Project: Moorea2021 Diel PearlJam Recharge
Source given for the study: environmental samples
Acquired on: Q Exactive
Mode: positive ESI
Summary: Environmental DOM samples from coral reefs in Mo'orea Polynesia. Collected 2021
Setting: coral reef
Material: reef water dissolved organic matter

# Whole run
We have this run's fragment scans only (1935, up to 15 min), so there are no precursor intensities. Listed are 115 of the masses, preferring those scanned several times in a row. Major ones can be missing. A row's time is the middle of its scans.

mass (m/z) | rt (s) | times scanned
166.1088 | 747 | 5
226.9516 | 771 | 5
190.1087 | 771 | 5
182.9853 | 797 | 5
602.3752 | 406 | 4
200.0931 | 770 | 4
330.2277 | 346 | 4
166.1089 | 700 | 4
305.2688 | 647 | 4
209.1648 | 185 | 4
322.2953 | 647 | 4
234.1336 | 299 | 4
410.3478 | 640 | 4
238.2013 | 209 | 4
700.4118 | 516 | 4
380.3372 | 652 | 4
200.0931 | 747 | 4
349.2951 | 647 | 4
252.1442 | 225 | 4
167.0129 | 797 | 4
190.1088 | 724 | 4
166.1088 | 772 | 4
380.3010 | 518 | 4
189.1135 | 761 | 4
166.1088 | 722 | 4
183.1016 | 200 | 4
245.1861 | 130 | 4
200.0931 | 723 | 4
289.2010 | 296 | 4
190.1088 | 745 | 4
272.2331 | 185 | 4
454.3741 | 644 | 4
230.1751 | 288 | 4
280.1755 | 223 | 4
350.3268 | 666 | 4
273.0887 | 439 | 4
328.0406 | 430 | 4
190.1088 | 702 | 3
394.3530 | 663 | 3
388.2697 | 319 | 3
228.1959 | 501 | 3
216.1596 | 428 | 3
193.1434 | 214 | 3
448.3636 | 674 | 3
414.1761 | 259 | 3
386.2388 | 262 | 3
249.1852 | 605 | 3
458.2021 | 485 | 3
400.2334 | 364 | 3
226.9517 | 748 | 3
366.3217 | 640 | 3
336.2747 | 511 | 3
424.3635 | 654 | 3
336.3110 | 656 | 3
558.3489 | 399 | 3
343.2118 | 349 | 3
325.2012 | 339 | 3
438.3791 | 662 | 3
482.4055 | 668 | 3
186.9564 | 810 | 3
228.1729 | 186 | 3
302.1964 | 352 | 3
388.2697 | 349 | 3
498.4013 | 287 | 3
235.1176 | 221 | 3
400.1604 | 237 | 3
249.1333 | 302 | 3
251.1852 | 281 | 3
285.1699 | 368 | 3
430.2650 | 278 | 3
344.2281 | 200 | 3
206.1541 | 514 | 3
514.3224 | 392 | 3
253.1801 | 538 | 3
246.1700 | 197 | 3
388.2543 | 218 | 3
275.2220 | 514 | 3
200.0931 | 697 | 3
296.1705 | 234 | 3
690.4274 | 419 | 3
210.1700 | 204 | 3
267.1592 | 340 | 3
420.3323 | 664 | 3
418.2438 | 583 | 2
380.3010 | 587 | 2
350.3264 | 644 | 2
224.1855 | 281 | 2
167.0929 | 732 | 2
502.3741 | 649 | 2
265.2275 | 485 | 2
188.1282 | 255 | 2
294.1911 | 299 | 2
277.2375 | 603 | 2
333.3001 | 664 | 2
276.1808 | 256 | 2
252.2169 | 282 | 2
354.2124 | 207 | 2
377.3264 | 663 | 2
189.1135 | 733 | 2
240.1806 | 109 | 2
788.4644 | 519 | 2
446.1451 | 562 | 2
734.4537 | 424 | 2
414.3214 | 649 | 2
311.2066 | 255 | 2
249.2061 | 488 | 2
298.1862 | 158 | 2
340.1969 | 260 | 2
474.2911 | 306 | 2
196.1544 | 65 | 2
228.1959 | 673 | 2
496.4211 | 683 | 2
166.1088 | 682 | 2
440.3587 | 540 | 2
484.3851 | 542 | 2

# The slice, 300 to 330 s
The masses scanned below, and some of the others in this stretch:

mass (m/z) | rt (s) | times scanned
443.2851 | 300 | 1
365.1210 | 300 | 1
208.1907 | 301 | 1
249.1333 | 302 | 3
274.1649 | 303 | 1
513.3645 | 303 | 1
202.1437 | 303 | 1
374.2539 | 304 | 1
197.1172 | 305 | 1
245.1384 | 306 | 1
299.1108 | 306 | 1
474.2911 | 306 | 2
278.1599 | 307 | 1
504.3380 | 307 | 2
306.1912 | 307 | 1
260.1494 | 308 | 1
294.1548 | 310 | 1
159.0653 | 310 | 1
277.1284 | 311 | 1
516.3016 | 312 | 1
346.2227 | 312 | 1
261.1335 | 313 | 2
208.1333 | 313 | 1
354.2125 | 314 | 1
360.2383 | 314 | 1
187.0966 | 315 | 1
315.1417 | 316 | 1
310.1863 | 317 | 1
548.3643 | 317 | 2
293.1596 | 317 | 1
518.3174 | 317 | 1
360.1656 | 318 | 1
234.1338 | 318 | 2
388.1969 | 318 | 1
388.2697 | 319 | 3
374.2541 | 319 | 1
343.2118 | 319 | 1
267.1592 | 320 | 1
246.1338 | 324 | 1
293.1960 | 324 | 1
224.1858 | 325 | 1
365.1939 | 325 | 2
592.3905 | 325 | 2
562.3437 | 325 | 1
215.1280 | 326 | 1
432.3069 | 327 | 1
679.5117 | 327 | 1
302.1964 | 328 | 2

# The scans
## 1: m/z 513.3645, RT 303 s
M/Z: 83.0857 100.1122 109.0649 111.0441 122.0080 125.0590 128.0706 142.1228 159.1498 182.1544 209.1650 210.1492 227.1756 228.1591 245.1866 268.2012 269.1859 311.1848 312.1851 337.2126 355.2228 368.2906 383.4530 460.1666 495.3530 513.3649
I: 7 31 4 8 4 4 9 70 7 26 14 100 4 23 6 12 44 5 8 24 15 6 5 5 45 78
C26H49N4O6+; most likely C26H48N4O6 as [M+H]+. No structure assigned. Likely class: Fatty Acyls.
Assigned peaks: 83.0857 C6H11+ | 100.1122 C6H14N+ | 109.0649 C7H9O+ | 111.0441 C6H7O2+ | 122.0080 C2H4NO5+ | 125.0590 C7H9O2+ | 128.0706 C6H10NO2+ | 142.1228 C8H16NO+ | 159.1498 C8H19N2O+ | 182.1544 C11H20NO+ | 209.1650 C12H21N2O+ | 210.1492 C12H20NO2+ | 227.1756 C12H23N2O2+ | 228.1591 C12H22NO3+ | 245.1866 C12H25N2O3+ | 268.2012 C14H26N3O2+ | 269.1859 C14H25N2O3+ | 311.1848 C17H27O5+ | 337.2126 C18H29N2O4+ loss of C8H20N2O2 | 355.2228 C18H31N2O5+ loss of C8H18N2O | 368.2906 C20H38N3O3+ loss of C6H11NO3 | 495.3530 C26H47N4O5+ loss of H2O | 513.3649 precursor

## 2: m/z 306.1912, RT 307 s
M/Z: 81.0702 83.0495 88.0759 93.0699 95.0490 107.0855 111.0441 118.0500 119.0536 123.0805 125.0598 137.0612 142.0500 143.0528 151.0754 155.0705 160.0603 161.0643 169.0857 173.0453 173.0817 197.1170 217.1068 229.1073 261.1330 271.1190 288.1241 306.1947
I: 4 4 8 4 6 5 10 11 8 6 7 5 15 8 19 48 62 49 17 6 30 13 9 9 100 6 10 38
Ion formula C14H28NO6+; adduct and structure open.
Assigned peaks: 81.0702 C6H9+ | 83.0495 C5H7O+ | 93.0699 C7H9+ | 95.0490 C6H7O+ | 107.0855 C8H11+ | 111.0441 C6H7O2+ | 123.0805 C8H11O+ | 125.0598 C7H9O2+ | 151.0754 C9H11O2+ | 155.0705 C8H11O3+ | 160.0603 C6H10NO4+ loss of C8H18O2 | 173.0817 C8H13O4+ loss of C6H15NO2 | 197.1170 C11H17O3+ | 217.1068 C10H17O5+ loss of C4H11NO | 229.1073 C11H17O5+ | 261.1330 C12H21O6+ loss of C2H7N | 306.1947 precursor

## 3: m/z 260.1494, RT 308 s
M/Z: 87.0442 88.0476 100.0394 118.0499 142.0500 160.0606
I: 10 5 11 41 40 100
Ion formula C12H22NO5+; adduct and structure open. Likely class: Carboxylic acids and derivatives.
Assigned peaks: 87.0442 C4H7O2+ loss of C8H15NO3 | 100.0394 C4H6NO2+ loss of C8H16O3 | 118.0499 C4H8NO3+ loss of C8H14O2 | 142.0500 C6H8NO3+ loss of C6H14O2 | 160.0606 C6H10NO4+ loss of C6H12O

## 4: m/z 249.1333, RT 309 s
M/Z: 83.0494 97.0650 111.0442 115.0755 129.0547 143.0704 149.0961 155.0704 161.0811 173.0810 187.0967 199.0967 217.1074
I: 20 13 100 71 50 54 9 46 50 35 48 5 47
C11H21O6+; most likely C11H20O6 as [M+H]+. No structure assigned.
Assigned peaks: 83.0494 C5H7O+ loss of C6H14O5 | 97.0650 C6H9O+ loss of C5H12O5 | 111.0442 C6H7O2+ | 115.0755 C6H11O2+ loss of C5H10O4 | 129.0547 C6H9O3+ loss of C5H12O3 | 143.0704 C7H11O3+ loss of C4H10O3 | 149.0961 C10H13O+ | 155.0704 C8H11O3+ | 161.0811 C7H13O4+ loss of C4H8O2 | 173.0810 C8H13O4+ loss of C3H8O2 | 187.0967 C9H15O4+ loss of C2H6O2 | 199.0967 C10H15O4+ | 217.1074 C10H17O5+ loss of CH4O
Ranked candidates for C11H20O6 [M+H]+: 6-O-[2-(2-hydroxyethoxy)ethyl] 1-O-methyl hexanedioate, COC(=O)CCCCC(=O)OCCOCCO (in silico) 13% | O=C(O)CCCCCC(=O)OCCOCCO (in silico) 4% | other 83%

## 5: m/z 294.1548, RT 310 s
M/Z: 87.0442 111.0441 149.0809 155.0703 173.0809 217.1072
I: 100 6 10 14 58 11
C12H24NO7+; most likely C12H20O7 as [M+NH4]+. No structure assigned. Likely class: Carboxylic acids and derivatives.
Assigned peaks: 87.0442 C4H7O2+ | 111.0441 C6H7O2+ | 149.0809 C6H13O4+ loss of C6H11NO3 | 155.0703 C8H11O3+ | 173.0809 C8H13O4+ loss of C4H11NO3 | 217.1072 C10H17O5+ loss of C2H7NO2
Ranked candidates for C12H20O7 [M+NH4]+: 6-[2-(2-acetyloxyethoxy)ethoxy]-6-oxohexanoic acid, CC(=O)OCCOCCOC(=O)CCCCC(=O)O (in silico) 14% | other 86%

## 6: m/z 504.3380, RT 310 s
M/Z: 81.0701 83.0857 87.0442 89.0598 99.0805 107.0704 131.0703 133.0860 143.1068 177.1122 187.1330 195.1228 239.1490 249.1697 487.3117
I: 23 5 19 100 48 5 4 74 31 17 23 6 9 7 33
C22H50NO11+; most likely C22H46O11 as [M+NH4]+. No structure assigned.
Assigned peaks: 81.0701 C6H9+ | 83.0857 C6H11+ | 87.0442 C4H7O2+ | 89.0598 C4H9O2+ | 99.0805 C6H11O+ | 107.0704 C4H11O3+ | 131.0703 C6H11O3+ | 133.0860 C6H13O3+ | 143.1068 C8H15O2+ | 177.1122 C8H17O4+ | 187.1330 C10H19O3+ | 195.1228 C8H19O5+ | 239.1490 C10H23O6+ | 249.1697 C12H25O5+ | 487.3117 C22H47O11+ loss of NH3

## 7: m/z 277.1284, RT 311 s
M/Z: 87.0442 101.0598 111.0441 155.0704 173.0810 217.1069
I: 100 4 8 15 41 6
Appears at about the same time as scan 5, and together they fit one molecule, C12H20O7, as [M+NH4]+ there and [M+H]+ here. The ion is then C12H21O7+.
Assigned peaks: 87.0442 C4H7O2+ loss of C8H14O5 | 101.0598 C5H9O2+ loss of C7H12O5 | 111.0441 C6H7O2+ loss of C6H14O5 | 155.0704 C8H11O3+ loss of C4H10O4 | 173.0810 C8H13O4+ loss of C4H8O3 | 217.1069 C10H17O5+ loss of C2H4O2
Ranked candidates for C12H20O7 [M+H]+: 6-[2-(2-acetyloxyethoxy)ethoxy]-6-oxohexanoic acid, CC(=O)OCCOCCOC(=O)CCCCC(=O)O (in silico) 19% | other 81%

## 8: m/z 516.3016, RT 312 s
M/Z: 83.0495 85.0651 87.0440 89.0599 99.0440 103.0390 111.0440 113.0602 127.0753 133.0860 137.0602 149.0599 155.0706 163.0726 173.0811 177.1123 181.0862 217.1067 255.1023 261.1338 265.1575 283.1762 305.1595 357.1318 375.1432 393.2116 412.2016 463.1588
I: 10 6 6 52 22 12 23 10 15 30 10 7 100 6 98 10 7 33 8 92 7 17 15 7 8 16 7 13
C22H46NO12+; most likely C22H42O12 as [M+NH4]+. No structure assigned.
Assigned peaks: 83.0495 C5H7O+ | 85.0651 C5H9O+ | 87.0440 C4H7O2+ | 89.0599 C4H9O2+ | 99.0440 C5H7O2+ | 103.0390 C4H7O3+ | 111.0440 C6H7O2+ | 113.0602 C6H9O2+ | 127.0753 C7H11O2+ | 133.0860 C6H13O3+ | 137.0602 C8H9O2+ | 149.0599 C9H9O2+ | 155.0706 C8H11O3+ | 173.0811 C8H13O4+ | 177.1123 C8H17O4+ | 181.0862 C10H13O3+ | 217.1067 C10H17O5+ | 255.1023 C16H15O3+ | 261.1338 C12H21O6+ | 283.1762 C12H27O7+

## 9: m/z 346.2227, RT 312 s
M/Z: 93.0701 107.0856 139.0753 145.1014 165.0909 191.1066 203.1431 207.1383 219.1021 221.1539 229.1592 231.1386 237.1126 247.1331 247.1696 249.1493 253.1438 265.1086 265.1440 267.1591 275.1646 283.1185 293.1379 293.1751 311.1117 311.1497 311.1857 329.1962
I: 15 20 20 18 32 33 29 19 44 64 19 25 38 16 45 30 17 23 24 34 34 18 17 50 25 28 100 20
C17H32NO6+; most likely C17H28O6 as [M+NH4]+. No structure assigned.
Assigned peaks: 93.0701 C7H9+ | 107.0856 C8H11+ | 139.0753 C8H11O2+ | 145.1014 C11H13+ | 165.0909 C10H13O2+ | 203.1431 C14H19O+ | 221.1539 C14H21O2+ | 229.1592 C16H21O+ | 231.1386 C15H19O2+ | 247.1331 C15H19O3+ | 247.1696 C16H23O2+ | 249.1493 C15H21O3+ | 253.1438 C14H21O4+ | 265.1440 C15H21O4+ | 267.1591 C15H23O4+ | 275.1646 C17H23O3+ | 293.1751 C17H25O4+ loss of 2 H2O + NH3 | 311.1857 C17H27O5+ loss of H2O + NH3 | 329.1962 C17H29O6+ loss of NH3

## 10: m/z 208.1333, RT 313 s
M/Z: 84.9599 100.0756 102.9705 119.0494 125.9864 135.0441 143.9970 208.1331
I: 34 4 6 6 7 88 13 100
Ion formula C12H18NO2+; adduct and structure open.
Assigned peaks: 100.0756 C5H10NO+ loss of C7H8O | 119.0494 C8H7O+ loss of C4H11NO | 135.0441 C8H7O2+ loss of C4H11N | 208.1331 precursor

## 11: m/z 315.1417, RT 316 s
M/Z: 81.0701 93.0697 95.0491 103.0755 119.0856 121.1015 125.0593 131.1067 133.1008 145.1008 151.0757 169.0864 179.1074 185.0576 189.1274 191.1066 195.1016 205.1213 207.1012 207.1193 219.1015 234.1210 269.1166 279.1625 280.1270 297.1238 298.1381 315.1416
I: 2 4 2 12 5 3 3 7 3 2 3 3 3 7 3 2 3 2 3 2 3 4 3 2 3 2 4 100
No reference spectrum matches. No confident formula. Low-mass fragments fit 151.0757 C9H11O2+, 145.1008 C11H13+, 133.1008 C10H13+, 131.1067 C7H15O2+, 121.1015 C9H13+, 119.0856 C9H11+, 103.0755 C5H11O2+, 95.0491 C6H7O+, 93.0697 C7H9+, 81.0701 C6H9+.

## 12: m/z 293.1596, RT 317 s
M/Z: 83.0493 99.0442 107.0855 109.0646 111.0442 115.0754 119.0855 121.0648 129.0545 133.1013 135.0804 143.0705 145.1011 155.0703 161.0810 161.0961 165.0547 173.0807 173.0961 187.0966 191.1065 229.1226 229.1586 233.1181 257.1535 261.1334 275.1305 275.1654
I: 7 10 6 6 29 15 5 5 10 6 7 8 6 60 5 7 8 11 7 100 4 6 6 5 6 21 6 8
C13H25O7+; most likely C13H24O7 as [M+H]+. No structure assigned.
Assigned peaks: 83.0493 C5H7O+ | 99.0442 C5H7O2+ loss of C8H18O5 | 107.0855 C8H11+ | 109.0646 C7H9O+ | 111.0442 C6H7O2+ | 115.0754 C6H11O2+ loss of C7H14O5 | 119.0855 C9H11+ | 121.0648 C8H9O+ | 129.0545 C6H9O3+ loss of C7H16O4 | 133.1013 C10H13+ | 135.0804 C9H11O+ | 143.0705 C7H11O3+ loss of C6H14O4 | 145.1011 C11H13+ | 155.0703 C8H11O3+ | 161.0810 C7H13O4+ loss of C6H12O3 | 161.0961 C11H13O+ | 173.0807 C8H13O4+ loss of C5H12O3 | 173.0961 C12H13O+ | 187.0966 C9H15O4+ loss of C4H10O3 | 191.1065 C12H15O2+ | 261.1334 C12H21O6+ loss of CH4O

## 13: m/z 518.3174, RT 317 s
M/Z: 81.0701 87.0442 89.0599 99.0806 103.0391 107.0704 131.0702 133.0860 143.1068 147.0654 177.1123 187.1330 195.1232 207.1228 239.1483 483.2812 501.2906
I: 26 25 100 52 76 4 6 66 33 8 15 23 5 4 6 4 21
C22H48NO12+; most likely C22H44O12 as [M+NH4]+. No structure assigned.
Assigned peaks: 81.0701 C6H9+ | 87.0442 C4H7O2+ | 89.0599 C4H9O2+ | 99.0806 C6H11O+ | 103.0391 C4H7O3+ | 107.0704 C4H11O3+ | 131.0702 C6H11O3+ | 133.0860 C6H13O3+ | 143.1068 C8H15O2+ | 147.0654 C6H11O4+ | 177.1123 C8H17O4+ | 187.1330 C10H19O3+ | 195.1232 C8H19O5+ | 207.1228 C9H19O5+ | 239.1483 C10H23O6+ | 483.2812 C22H43O11+ loss of H2O + NH3 | 501.2906 C22H45O12+ loss of NH3

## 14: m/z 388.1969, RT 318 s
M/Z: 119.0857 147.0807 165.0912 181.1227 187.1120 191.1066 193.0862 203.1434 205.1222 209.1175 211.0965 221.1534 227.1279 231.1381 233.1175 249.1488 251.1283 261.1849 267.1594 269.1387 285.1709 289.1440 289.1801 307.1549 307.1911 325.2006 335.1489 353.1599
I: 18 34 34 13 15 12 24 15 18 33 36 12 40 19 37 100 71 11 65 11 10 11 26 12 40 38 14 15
C18H30NO8+; most likely C18H26O8 as [M+NH4]+. No structure assigned.
Assigned peaks: 119.0857 C9H11+ | 147.0807 C10H11O+ | 165.0912 C10H13O2+ | 181.1227 C11H17O2+ | 187.1120 C13H15O+ | 191.1066 C12H15O2+ loss of C6H15NO6 | 193.0862 C11H13O3+ loss of C7H17NO5 | 203.1434 C14H19O+ loss of C4H11NO7 | 205.1222 C13H17O2+ loss of C5H13NO6 | 209.1175 C12H17O3+ loss of C6H13NO5 | 211.0965 C11H15O4+ loss of C7H15NO4 | 221.1534 C14H21O2+ loss of C4H9NO6 | 227.1279 C12H19O4+ loss of C6H11NO4 | 231.1381 C15H19O2+ | 249.1488 C15H21O3+ loss of C3H9NO5 | 251.1283 C14H19O4+ loss of C4H11NO4 | 261.1849 C17H25O2+ loss of CH5NO6 | 267.1594 C15H23O4+ loss of C3H7NO4 | 269.1387 C14H21O5+ loss of C4H9NO3 | 285.1709 C15H25O5+ loss of C3H5NO3 | 289.1440 C17H21O4+ | 307.1549 C17H23O5+ | 335.1489 C18H23O6+ loss of 2 H2O + NH3 | 353.1599 C18H25O7+ loss of H2O + NH3

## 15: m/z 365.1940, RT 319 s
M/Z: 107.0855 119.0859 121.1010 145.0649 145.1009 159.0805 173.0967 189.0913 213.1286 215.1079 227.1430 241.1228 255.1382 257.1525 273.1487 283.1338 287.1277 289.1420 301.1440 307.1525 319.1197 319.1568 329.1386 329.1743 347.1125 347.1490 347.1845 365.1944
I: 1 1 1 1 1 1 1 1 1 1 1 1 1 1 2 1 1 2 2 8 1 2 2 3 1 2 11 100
C18H30NaO6+; most likely C18H30O6 as [M+Na]+. No structure assigned.
Assigned peaks: 107.0855 C8H11+ | 119.0859 C9H11+ | 121.1010 C9H13+ | 145.0649 C10H9O+ | 145.1009 C11H13+ | 159.0805 C11H11O+ | 173.0967 C12H13O+ | 189.0913 C12H13O2+ | 213.1286 C15H17O+ | 227.1430 C16H19O+ | 241.1228 C16H17O2+ | 255.1382 C17H19O2+ | 257.1525 C15H22NaO2+ loss of C3H8O4 | 273.1487 C17H21O3+ | 289.1420 C15H22NaO4+ loss of C3H8O2 | 307.1525 C15H24NaO5+ loss of C3H6O | 347.1845 C18H28NaO5+ loss of H2O | 365.1944 precursor

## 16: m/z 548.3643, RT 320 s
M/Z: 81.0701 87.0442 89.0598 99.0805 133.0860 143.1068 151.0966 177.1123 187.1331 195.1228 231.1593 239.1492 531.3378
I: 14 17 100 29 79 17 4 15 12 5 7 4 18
C24H54NO12+; most likely C24H50O12 as [M+NH4]+. No structure assigned.
Assigned peaks: 81.0701 C6H9+ | 87.0442 C4H7O2+ | 89.0598 C4H9O2+ | 99.0805 C6H11O+ | 133.0860 C6H13O3+ | 143.1068 C8H15O2+ | 151.0966 C6H15O4+ | 177.1123 C8H17O4+ | 187.1331 C10H19O3+ | 195.1228 C8H19O5+ | 231.1593 C12H23O4+ | 239.1492 C10H23O6+ | 531.3378 C24H51O12+ loss of NH3

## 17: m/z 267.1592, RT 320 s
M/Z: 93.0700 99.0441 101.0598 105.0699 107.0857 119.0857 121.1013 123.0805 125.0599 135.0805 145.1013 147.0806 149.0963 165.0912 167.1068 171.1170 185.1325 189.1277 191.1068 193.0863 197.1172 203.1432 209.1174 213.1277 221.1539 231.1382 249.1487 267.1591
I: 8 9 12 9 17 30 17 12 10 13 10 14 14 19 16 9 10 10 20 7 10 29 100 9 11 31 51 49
Ion formula C15H23O4+; adduct and structure open.
Assigned peaks: 93.0700 C7H9+ loss of C8H14O4 | 99.0441 C5H7O2+ loss of C10H16O2 | 101.0598 C5H9O2+ loss of C10H14O2 | 105.0699 C8H9+ loss of C7H14O4 | 107.0857 C8H11+ loss of C7H12O4 | 119.0857 C9H11+ loss of C6H12O4 | 121.1013 C9H13+ loss of C6H10O4 | 123.0805 C8H11O+ loss of C7H12O3 | 125.0599 C7H9O2+ loss of C8H14O2 | 135.0805 C9H11O+ loss of C6H12O3 | 145.1013 C11H13+ loss of C4H10O4 | 147.0806 C10H11O+ loss of C5H12O3 | 149.0963 C10H13O+ loss of C5H10O3 | 165.0912 C10H13O2+ loss of C5H10O2 | 167.1068 C10H15O2+ loss of C5H8O2 | 171.1170 C13H15+ | 185.1325 C14H17+ | 189.1277 C13H17O+ loss of C2H6O3 | 191.1068 C12H15O2+ loss of C3H8O2 | 193.0863 C11H13O3+ loss of C4H10O | 197.1172 C11H17O3+ loss of C4H6O | 203.1432 C14H19O+ loss of CH2O2 + H2O | 209.1174 C12H17O3+ loss of C3H6O | 213.1277 C15H17O+ loss of 3 H2O | 221.1539 C14H21O2+ loss of CH2O2 | 231.1382 C15H19O2+ loss of 2 H2O | 249.1487 C15H21O3+ loss of H2O | 267.1591 precursor

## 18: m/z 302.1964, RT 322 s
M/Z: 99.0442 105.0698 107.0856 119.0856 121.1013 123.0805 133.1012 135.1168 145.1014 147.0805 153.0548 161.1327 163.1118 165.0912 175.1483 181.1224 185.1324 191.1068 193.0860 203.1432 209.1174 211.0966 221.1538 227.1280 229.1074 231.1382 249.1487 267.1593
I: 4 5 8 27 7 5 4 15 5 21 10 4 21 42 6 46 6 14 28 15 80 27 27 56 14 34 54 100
C15H28NO5+; most likely C15H24O5 as [M+NH4]+. No structure assigned.
Assigned peaks: 99.0442 C5H7O2+ | 105.0698 C8H9+ | 107.0856 C8H11+ loss of C7H17NO5 | 119.0856 C9H11+ | 121.1013 C9H13+ loss of C6H15NO5 | 123.0805 C8H11O+ loss of C7H17NO4 | 133.1012 C10H13+ | 135.1168 C10H15+ loss of C5H13NO5 | 145.1014 C11H13+ | 147.0805 C10H11O+ | 153.0548 C8H9O3+ | 161.1327 C12H17+ | 163.1118 C11H15O+ | 165.0912 C10H13O2+ | 175.1483 C13H19+ | 181.1224 C11H17O2+ loss of C4H11NO3 | 185.1324 C14H17+ | 191.1068 C12H15O2+ | 203.1432 C14H19O+ | 209.1174 C12H17O3+ | 221.1538 C14H21O2+ | 227.1280 C12H19O4+ loss of C3H9NO | 229.1074 C11H17O5+ loss of C4H11N | 231.1382 C15H19O2+ | 249.1487 C15H21O3+ loss of 2 H2O + NH3 | 267.1593 C15H23O4+ loss of H2O + NH3

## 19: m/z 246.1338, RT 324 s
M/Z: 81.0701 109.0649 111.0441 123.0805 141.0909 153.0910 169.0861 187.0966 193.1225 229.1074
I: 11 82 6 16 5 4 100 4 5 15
Ion formula C11H20NO5+; adduct and structure open.
Assigned peaks: 81.0701 C6H9+ loss of C5H11NO5 | 109.0649 C7H9O+ loss of C4H11NO4 | 111.0441 C6H7O2+ loss of C5H13NO3 | 123.0805 C8H11O+ loss of C3H9NO4 | 141.0909 C8H13O2+ loss of C3H7NO3 | 153.0910 C9H13O2+ loss of C2H7NO3 | 169.0861 C9H13O3+ loss of C2H7NO2 | 187.0966 C9H15O4+ loss of C2H5NO | 229.1074 C11H17O5+ loss of NH3

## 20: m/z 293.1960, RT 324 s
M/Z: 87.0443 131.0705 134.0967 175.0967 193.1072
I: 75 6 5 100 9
C14H29O6+; most likely C14H28O6 as [M+H]+. No structure assigned.
Assigned peaks: 87.0443 C4H7O2+ | 131.0705 C6H11O3+ loss of C8H18O3 | 175.0967 C8H15O4+ loss of C6H14O2 | 193.1072 C8H17O5+ loss of C6H12O

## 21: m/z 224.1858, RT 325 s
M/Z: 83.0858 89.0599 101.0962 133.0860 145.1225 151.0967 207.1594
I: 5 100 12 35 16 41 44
C10H22O4, seen as [M+NH4]+; assigned to Triethylene glycol monobutyl ether, CCCCOCCOCCOCCO. Likely class: Organooxygen compounds.
Assigned peaks: 83.0858 C6H11+ | 89.0599 C4H9O2+ from *CCOCCO | 101.0962 C6H13O+ from *CCOCCCC | 145.1225 C8H17O2+ from *CCOCCOCCCC | 151.0967 C6H15O4+ from *OCCOCCOCCO | 207.1594 C10H23O4+ loss of NH3
Ranked candidates for C10H22O4 [M+NH4]+: Triethylene glycol monobutyl ether, CCCCOCCOCCOCCO 96% | other 4%

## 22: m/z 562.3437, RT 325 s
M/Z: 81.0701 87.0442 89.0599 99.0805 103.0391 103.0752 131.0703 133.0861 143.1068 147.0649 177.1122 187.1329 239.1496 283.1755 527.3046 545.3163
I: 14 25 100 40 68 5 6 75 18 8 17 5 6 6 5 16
C24H52NO13+; most likely C24H48O13 as [M+NH4]+. No structure assigned.
Assigned peaks: 81.0701 C6H9+ | 87.0442 C4H7O2+ | 89.0599 C4H9O2+ | 99.0805 C6H11O+ | 103.0391 C4H7O3+ | 103.0752 C5H11O2+ | 131.0703 C6H11O3+ | 133.0861 C6H13O3+ | 143.1068 C8H15O2+ | 147.0649 C6H11O4+ | 177.1122 C8H17O4+ | 187.1329 C10H19O3+ | 239.1496 C10H23O6+ | 283.1755 C12H27O7+ | 527.3046 C24H47O12+ loss of H2O + NH3 | 545.3163 C24H49O13+ loss of NH3

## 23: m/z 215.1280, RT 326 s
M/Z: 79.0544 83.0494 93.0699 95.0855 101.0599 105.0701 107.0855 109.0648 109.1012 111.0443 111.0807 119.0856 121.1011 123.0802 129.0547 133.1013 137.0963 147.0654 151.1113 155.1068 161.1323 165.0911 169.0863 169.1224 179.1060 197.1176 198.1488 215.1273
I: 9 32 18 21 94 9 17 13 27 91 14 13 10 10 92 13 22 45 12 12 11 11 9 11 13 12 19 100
Ion formula C11H19O4+; adduct and structure open.
Assigned peaks: 79.0544 C6H7+ loss of C5H12O4 | 83.0494 C5H7O+ loss of C6H12O3 | 93.0699 C7H9+ loss of C4H10O4 | 95.0855 C7H11+ loss of C4H8O4 | 101.0599 C5H9O2+ loss of C6H10O2 | 105.0701 C8H9+ | 107.0855 C8H11+ loss of C3H8O4 | 109.0648 C7H9O+ loss of C4H10O3 | 109.1012 C8H13+ loss of C3H6O4 | 111.0443 C6H7O2+ loss of C5H12O2 | 111.0807 C7H11O+ loss of C4H8O3 | 119.0856 C9H11+ | 121.1011 C9H13+ loss of C2H6O4 | 123.0802 C8H11O+ loss of C3H8O3 | 129.0547 C6H9O3+ loss of C5H10O | 133.1013 C10H13+ | 137.0963 C9H13O+ loss of C2H6O3 | 147.0654 C6H11O4+ loss of C5H8 | 151.1113 C10H15O+ loss of CH2O2 + H2O | 155.1068 C9H15O2+ loss of C2H4O2 | 165.0911 C10H13O2+ | 169.0863 C9H13O3+ loss of C2H6O | 169.1224 C10H17O2+ loss of CH2O2 | 179.1060 C11H15O2+ loss of 2 H2O | 197.1176 C11H17O3+ loss of H2O | 215.1273 precursor

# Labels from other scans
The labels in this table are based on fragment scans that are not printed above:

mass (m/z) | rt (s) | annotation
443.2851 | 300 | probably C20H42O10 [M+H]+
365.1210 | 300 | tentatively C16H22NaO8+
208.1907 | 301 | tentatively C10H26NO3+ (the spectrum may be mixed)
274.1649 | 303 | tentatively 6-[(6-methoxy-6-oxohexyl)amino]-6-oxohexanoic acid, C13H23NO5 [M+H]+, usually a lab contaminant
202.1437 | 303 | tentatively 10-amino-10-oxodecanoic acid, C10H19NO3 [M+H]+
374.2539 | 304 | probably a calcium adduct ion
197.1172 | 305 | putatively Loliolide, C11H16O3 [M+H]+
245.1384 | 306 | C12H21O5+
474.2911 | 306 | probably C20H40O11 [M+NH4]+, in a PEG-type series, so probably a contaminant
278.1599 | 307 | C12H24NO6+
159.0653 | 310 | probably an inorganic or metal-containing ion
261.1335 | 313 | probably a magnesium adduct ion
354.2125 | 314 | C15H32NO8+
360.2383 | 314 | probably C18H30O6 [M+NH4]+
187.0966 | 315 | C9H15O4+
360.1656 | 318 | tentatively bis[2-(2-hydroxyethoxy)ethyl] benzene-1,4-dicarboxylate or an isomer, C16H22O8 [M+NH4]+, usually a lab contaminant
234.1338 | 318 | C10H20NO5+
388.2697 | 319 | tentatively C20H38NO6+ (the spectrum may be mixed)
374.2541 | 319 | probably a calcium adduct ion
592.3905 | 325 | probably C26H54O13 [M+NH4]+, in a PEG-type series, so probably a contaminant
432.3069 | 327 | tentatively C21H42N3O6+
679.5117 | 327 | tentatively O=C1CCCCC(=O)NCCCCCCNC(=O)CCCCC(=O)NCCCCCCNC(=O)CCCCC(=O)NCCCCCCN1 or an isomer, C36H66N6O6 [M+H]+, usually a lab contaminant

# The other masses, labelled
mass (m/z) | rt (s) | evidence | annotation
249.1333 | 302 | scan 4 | probably C11H20O6 [M+H]+
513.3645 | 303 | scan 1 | probably C26H48N4O6 [M+H]+
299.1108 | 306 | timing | probably [M+Na]+ of the molecule that gives 277.1284 (C12H20O7)
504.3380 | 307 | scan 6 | probably C22H46O11 [M+NH4]+, in a PEG-type series, so probably a contaminant
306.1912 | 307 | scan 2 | C14H28NO6+
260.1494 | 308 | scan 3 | C12H22NO5+
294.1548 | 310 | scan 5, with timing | probably [M+NH4]+ of the molecule that gives 277.1284 (C12H20O7)
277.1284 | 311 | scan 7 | probably C12H20O7 [M+H]+
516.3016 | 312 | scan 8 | probably C22H42O12 [M+NH4]+
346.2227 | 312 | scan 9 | probably C17H28O6 [M+NH4]+
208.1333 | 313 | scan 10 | C12H18NO2+
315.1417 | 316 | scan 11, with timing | probably [M+Na]+ of the molecule that gives 293.1596 (C13H24O7)
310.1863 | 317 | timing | probably [M+NH4]+ of the molecule that gives 293.1596 (C13H24O7)
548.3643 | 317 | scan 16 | probably C24H50O12 [M+NH4]+, in a PEG-type series, so probably a contaminant
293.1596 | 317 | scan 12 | probably C13H24O7 [M+H]+
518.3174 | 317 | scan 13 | probably C22H44O12 [M+NH4]+, in a PEG-type series, so probably a contaminant
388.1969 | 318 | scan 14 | probably C18H26O8 [M+NH4]+
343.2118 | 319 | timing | probably [M+H]+ of the molecule that gives 360.2383 (C18H30O6)
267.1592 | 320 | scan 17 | C15H23O4+
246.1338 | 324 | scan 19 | C11H20NO5+
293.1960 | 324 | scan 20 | probably C14H28O6 [M+H]+
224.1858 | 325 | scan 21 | Triethylene glycol monobutyl ether, C10H22O4 [M+NH4]+, usually a lab contaminant
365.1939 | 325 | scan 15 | probably C18H30O6 [M+Na]+
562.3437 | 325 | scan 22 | probably C24H48O13 [M+NH4]+, in a PEG-type series, so probably a contaminant
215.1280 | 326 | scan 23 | C11H19O4+
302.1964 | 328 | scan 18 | probably C15H24O5 [M+NH4]+

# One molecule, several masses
- At 311 s, 3 masses probably come from one molecule, C12H20O7: 277.1284 [M+H]+, 299.1108 [M+Na]+ and 294.1548 [M+NH4]+.
- At 314 s, 2 masses probably come from one molecule, C18H30O6: 360.2383 [M+NH4]+ and 343.2118 [M+H]+.
- At 317 s, 3 masses probably come from one molecule, C13H24O7: 293.1596 [M+H]+, 315.1417 [M+Na]+ and 310.1863 [M+NH4]+.